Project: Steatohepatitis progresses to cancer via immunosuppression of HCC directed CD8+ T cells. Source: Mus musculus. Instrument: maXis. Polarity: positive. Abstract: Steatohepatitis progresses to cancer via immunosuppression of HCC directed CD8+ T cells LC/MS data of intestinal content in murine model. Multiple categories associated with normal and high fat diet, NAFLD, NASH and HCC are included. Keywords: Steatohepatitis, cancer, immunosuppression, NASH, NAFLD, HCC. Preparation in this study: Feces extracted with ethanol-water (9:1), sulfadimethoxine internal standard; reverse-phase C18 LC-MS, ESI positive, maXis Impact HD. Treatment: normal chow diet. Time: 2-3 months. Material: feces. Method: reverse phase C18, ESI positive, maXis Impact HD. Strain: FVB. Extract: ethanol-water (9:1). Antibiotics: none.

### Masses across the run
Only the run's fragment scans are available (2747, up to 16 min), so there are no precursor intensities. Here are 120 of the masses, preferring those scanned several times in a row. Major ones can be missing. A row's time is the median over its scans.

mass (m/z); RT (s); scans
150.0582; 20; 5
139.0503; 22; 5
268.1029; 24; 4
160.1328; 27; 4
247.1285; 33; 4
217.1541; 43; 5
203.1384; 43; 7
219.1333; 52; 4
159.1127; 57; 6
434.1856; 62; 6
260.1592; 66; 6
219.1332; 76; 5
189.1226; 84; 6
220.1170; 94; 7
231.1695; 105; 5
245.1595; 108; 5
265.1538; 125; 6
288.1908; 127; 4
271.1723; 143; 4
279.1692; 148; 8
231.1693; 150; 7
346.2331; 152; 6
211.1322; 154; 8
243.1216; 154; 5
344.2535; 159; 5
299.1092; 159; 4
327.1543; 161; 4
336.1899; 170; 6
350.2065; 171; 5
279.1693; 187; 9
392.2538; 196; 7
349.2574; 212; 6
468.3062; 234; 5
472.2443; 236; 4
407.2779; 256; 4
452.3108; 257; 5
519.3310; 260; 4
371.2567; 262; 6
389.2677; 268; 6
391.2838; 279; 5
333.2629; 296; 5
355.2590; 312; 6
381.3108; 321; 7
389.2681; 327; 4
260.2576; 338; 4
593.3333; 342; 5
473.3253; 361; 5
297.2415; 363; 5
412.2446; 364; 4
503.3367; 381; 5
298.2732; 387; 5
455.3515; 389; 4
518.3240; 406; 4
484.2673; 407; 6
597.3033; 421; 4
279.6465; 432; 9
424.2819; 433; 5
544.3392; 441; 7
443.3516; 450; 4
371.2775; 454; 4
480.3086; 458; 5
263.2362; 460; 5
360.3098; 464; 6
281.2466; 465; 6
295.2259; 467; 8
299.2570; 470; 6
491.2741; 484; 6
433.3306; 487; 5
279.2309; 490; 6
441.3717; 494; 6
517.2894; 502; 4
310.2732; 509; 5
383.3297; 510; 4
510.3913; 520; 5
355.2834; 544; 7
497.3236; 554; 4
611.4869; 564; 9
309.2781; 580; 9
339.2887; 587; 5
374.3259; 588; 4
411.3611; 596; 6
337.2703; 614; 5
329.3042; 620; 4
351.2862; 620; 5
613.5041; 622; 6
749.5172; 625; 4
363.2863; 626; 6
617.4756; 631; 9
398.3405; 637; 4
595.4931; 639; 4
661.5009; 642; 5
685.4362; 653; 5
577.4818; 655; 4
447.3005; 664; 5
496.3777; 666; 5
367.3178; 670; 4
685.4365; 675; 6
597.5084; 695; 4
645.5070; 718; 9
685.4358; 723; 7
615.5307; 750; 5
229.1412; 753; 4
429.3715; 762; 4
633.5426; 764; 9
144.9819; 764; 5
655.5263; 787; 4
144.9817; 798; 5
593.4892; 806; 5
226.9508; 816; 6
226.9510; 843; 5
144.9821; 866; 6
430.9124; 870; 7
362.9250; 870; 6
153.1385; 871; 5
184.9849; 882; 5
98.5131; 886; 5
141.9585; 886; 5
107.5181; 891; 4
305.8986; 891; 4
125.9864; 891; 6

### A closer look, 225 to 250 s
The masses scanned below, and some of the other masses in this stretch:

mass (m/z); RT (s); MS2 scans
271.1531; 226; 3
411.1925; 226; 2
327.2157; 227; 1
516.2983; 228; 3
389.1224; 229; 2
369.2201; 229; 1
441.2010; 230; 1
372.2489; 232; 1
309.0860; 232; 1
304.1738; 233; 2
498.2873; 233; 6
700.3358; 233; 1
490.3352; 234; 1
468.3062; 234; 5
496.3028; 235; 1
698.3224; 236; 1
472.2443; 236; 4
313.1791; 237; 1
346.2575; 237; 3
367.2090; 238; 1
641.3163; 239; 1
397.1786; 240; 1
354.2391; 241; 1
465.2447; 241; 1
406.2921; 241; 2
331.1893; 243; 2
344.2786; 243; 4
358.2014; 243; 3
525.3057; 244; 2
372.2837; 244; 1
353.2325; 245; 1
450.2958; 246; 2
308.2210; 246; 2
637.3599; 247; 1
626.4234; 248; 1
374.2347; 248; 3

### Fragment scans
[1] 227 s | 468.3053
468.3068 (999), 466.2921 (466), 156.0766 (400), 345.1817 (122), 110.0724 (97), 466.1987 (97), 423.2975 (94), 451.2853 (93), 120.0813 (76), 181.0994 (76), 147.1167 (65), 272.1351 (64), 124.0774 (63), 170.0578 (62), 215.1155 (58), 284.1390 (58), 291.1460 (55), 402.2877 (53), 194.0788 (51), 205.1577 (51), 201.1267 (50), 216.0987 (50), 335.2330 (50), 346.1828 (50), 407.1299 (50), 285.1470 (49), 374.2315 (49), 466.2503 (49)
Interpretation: Best ion formula, uncertain: C24H42N3O6+. This scan alone may not settle the call.

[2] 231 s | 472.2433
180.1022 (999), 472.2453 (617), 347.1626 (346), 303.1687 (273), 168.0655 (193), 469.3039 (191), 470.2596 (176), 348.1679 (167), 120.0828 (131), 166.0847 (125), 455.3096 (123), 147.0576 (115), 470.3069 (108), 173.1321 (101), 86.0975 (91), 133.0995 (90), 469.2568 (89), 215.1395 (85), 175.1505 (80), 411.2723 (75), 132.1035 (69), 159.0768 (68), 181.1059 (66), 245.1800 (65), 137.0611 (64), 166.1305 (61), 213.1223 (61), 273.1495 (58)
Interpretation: Best ion formula, uncertain: C25H34N3O6+. Confidence 0.59.
Fragment ions:
- 159.0768 = C6H11N2O3+
- 168.0655 = C8H10NO3+
- 173.1321 = C13H17+
- 180.1022 = C10H14NO2+
- 213.1223 = C10H17N2O3+
- 215.1395 = C10H19N2O3+
- 273.1495 = C17H21O3+
- 347.1626 = C23H23O3+
- 472.2453 = C25H34N3O6+ (precursor)

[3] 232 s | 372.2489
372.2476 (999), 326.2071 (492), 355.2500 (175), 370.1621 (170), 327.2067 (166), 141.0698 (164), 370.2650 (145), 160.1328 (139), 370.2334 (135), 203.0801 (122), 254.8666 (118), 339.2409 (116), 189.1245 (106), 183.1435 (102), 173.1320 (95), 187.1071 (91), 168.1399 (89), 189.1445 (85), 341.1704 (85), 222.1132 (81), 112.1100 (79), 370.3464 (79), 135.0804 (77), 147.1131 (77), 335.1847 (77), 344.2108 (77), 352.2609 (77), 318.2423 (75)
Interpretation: Mass differences fit C2H6O to 326.2071. By mass alone: 173.1320 C13H17+, 147.1131 C6H15N2O2+, 141.0698 C11H9+, 135.0804 C9H11O+. Formula: undetermined. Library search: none.

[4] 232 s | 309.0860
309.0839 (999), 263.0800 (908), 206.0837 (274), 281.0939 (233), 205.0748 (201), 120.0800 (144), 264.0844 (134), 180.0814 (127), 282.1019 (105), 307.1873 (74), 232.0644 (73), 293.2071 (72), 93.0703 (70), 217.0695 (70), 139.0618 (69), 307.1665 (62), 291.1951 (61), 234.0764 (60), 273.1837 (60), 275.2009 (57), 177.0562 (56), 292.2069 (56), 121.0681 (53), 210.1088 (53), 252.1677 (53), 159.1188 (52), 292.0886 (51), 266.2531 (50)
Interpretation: By mass alone: 93.0703 C7H9+. Formula: undetermined. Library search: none.

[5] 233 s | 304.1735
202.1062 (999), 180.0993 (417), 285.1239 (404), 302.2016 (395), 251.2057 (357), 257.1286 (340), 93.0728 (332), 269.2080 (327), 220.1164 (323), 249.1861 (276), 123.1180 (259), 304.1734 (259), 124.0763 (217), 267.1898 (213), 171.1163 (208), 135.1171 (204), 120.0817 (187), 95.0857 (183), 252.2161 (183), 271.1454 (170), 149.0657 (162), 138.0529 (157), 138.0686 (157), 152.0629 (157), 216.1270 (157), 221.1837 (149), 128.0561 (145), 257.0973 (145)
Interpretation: By mass alone: 171.1163 C13H15+, 135.1171 C10H15+, 124.0763 C7H10NO+, 95.0857 C7H11+. Formula: undetermined. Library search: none.

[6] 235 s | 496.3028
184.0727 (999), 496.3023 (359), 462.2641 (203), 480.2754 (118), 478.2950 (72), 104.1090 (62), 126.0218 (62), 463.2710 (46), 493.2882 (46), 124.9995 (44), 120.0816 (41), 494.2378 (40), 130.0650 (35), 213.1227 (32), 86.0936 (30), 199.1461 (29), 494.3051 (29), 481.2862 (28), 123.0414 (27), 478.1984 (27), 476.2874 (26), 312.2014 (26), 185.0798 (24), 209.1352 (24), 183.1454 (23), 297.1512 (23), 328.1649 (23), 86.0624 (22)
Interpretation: A weak lead: PC 15:0, C23H46NO8P, [M+H]+. Confidence 0.58.
Fragment ions:
- 120.0816 = C8H10N+
- 124.9995 = C2H6O4P+
- 184.0727 = C5H15NO4P+
- 478.2950 = C23H45NO7P+ (H2O lost)
- 496.3023 = C23H47NO8P+ (precursor)

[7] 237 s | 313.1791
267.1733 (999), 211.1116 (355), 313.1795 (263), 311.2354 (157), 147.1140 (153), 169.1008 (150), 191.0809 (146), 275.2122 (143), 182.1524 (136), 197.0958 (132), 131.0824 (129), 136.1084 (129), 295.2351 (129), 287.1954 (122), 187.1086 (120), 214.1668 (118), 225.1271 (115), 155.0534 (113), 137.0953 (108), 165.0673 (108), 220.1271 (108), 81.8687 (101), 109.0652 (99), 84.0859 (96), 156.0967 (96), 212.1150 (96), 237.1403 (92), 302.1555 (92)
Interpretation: Ion C20H25O3+, likely [M+H]+ of C20H24O3; structure open.

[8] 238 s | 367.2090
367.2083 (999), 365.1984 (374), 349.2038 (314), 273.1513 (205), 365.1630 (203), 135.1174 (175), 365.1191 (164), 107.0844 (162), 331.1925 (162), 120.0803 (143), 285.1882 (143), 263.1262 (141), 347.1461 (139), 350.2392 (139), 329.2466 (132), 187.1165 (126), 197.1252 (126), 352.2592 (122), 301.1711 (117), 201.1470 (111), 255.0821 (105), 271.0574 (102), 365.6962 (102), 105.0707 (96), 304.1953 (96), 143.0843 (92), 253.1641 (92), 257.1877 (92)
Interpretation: By mass alone: 135.1174 C10H15+, 120.0803 C8H10N+. Formula: undetermined. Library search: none.

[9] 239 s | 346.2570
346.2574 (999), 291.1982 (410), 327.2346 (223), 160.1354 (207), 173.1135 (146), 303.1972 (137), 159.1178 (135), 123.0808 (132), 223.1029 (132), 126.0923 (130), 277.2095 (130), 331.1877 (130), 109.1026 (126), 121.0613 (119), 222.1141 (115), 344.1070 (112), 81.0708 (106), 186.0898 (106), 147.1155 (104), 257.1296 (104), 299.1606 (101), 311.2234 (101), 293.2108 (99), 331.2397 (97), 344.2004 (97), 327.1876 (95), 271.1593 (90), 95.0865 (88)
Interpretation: Best ion formula, uncertain: C18H36NO5+. This scan alone may not settle the call.

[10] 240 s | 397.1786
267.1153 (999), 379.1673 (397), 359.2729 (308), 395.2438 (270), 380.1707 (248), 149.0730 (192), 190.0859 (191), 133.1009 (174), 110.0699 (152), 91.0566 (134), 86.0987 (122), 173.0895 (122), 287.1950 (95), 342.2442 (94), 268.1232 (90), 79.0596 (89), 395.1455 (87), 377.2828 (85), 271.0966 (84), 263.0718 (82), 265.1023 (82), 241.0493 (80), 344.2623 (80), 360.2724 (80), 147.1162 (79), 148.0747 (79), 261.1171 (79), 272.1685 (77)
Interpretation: Ion C19H29N2O5S+, likely [M+H]+ of C19H28N2O5S; structure open. This scan alone may not settle the call. Confidence 0.91.
Fragment ions:
- 133.1009 = C10H13+
- 147.1162 = C11H15+
- 148.0747 = C9H10NO+
- 190.0859 = C11H12NO2+
- 267.1153 = C13H19N2O2S+
- 271.0966 = C16H15O4+
- 272.1685 = C14H26NO2S+
- 379.1673 = C19H27N2O4S+ (H2O lost)
Possible structures for C19H28N2O5S [M+H]+ (probability):
- CC(C)(CO)C(O)C(=O)NCCC(=O)NCCSC(=O)Cc1ccccc1 (in silico) 19%
- not listed 81%

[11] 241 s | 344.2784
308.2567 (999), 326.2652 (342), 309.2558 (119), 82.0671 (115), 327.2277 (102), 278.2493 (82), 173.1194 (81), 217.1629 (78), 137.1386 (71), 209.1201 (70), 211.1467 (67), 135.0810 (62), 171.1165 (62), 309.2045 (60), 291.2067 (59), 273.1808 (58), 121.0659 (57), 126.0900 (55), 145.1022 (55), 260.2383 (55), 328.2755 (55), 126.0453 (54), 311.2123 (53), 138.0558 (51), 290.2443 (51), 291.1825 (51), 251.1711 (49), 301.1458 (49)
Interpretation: Composition C19H38NO4+; not identified further.

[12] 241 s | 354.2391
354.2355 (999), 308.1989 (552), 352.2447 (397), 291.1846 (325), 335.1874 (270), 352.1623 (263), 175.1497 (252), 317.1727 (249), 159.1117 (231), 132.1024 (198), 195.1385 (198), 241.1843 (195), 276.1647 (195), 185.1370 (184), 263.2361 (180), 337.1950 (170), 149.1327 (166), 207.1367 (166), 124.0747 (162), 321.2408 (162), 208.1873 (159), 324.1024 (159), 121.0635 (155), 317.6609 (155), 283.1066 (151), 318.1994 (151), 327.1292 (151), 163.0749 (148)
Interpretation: Mass differences fit C2H6O to 308.1989. By mass alone: 149.1327 C11H17+, 132.1024 C6H14NO2+. Formula: undetermined. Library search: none.

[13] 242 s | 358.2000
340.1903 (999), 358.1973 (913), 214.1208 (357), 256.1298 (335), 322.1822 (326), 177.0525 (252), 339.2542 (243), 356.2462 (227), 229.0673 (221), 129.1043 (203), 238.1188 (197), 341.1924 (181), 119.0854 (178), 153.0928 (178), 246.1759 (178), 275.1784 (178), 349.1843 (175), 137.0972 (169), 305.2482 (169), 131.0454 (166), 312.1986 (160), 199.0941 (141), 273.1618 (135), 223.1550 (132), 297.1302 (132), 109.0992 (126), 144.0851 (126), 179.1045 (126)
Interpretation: Mass differences fit H2O to 340.1903. By mass alone: 119.0854 C9H11+. Formula: undetermined. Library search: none.

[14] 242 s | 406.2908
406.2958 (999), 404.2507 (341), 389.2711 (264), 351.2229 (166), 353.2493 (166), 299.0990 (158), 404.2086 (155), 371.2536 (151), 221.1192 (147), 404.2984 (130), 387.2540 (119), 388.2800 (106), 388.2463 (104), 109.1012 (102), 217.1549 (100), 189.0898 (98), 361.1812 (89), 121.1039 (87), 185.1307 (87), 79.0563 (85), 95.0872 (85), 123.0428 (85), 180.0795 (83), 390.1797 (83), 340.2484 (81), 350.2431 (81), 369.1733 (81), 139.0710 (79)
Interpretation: Mass differences fit H2O to 388.2800, H2O + NH3 to 371.2536. By mass alone: 109.1012 C8H13+. Formula: undetermined. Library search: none.

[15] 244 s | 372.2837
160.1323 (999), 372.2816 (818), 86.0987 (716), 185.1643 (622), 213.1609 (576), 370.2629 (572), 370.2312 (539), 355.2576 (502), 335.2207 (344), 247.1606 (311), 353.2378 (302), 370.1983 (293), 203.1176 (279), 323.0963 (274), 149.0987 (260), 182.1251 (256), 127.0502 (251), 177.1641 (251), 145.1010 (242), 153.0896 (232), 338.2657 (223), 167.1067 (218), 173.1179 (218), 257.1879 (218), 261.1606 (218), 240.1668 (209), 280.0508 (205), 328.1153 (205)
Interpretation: Mass differences fit NH3 to 355.2576. By mass alone: 145.1010 C11H13+, 127.0502 C5H7N2O2+. Formula: undetermined. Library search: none.

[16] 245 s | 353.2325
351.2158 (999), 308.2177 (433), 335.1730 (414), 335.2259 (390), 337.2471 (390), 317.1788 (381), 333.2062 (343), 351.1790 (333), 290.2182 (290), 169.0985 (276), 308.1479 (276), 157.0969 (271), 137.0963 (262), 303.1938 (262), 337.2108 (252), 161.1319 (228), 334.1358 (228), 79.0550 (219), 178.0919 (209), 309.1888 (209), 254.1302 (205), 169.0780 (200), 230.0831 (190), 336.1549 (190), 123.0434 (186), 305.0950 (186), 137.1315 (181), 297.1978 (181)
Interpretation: Composition C20H33O5+; not identified further. This scan alone may not settle the call.

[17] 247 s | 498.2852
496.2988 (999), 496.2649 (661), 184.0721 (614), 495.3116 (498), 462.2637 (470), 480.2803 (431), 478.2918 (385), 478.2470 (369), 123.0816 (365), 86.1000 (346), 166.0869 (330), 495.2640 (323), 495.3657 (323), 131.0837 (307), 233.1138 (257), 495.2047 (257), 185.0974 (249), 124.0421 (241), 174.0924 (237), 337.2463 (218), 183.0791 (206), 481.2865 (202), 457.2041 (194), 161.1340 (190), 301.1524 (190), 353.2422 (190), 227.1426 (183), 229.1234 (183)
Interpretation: Mass differences fit 2 H2O to 462.2637. By mass alone: 166.0869 C9H12NO2+. Formula: undetermined. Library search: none.

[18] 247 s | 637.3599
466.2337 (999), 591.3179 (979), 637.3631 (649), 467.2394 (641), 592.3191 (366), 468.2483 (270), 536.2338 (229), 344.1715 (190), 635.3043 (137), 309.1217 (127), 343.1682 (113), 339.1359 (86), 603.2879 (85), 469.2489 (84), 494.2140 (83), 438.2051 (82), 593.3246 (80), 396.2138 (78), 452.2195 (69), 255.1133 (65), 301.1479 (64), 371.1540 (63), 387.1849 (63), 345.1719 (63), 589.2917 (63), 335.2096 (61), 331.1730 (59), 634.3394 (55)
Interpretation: Mass differences fit C2H6O to 591.3179. Formula: undetermined. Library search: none.

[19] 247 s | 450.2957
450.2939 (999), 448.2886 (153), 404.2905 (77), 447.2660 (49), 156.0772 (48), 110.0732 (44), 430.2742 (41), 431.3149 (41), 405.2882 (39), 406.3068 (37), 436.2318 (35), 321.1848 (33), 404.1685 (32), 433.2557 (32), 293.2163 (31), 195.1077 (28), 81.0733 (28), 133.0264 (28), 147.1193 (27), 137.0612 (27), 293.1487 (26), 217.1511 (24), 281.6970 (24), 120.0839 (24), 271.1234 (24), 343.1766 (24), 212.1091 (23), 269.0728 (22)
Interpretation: Mass differences fit CO2 to 406.3068, CH2O2 to 404.2905. Formula: undetermined. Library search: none.

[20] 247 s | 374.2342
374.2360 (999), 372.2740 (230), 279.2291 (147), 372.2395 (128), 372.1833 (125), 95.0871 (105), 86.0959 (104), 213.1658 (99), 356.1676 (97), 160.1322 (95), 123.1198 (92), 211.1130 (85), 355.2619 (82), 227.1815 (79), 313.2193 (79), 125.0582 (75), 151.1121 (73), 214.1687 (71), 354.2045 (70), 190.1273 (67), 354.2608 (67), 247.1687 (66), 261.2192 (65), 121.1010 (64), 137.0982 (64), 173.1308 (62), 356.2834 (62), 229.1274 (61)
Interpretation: By mass alone: 151.1121 C10H15O+, 121.1010 C9H13+, 86.0959 C5H12N+. Formula: undetermined. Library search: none.

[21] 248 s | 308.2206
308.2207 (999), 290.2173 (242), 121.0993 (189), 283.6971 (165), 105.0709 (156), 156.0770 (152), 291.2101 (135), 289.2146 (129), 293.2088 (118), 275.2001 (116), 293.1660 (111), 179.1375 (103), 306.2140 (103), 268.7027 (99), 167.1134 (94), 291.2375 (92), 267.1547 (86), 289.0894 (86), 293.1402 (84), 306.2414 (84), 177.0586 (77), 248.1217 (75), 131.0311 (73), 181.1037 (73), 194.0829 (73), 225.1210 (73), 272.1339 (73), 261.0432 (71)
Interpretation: Composition C18H30NO3+; not identified further. This scan alone may not settle the call.

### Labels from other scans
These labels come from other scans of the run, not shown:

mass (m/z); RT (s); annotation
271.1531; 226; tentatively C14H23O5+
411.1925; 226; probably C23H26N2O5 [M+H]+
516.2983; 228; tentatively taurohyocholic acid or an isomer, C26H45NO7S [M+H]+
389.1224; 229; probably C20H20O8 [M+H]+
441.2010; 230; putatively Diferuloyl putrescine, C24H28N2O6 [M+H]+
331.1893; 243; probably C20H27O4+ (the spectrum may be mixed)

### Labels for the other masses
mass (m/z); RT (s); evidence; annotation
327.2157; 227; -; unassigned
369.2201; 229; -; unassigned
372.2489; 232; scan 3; unassigned
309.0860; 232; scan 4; unassigned
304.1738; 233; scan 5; unassigned
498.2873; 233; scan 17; unassigned
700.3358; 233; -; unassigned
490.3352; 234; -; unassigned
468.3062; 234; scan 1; tentatively C24H42N3O6+
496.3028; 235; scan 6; tentatively PC 15:0, C23H46NO8P [M+H]+
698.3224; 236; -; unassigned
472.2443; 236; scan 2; tentatively C25H34N3O6+
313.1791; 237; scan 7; probably C20H24O3 [M+H]+
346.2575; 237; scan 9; tentatively C18H36NO5+
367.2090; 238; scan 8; unassigned
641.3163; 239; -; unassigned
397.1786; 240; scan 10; probably C19H28N2O5S [M+H]+
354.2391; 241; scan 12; unassigned
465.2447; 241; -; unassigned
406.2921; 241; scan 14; unassigned
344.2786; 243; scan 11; probably C19H38NO4+
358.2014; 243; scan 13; unassigned
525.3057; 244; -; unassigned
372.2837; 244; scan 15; unassigned
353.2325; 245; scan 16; probably C20H33O5+
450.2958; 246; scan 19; unassigned
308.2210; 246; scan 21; probably C18H30NO3+
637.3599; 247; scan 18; unassigned
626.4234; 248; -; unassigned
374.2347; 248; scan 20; unassigned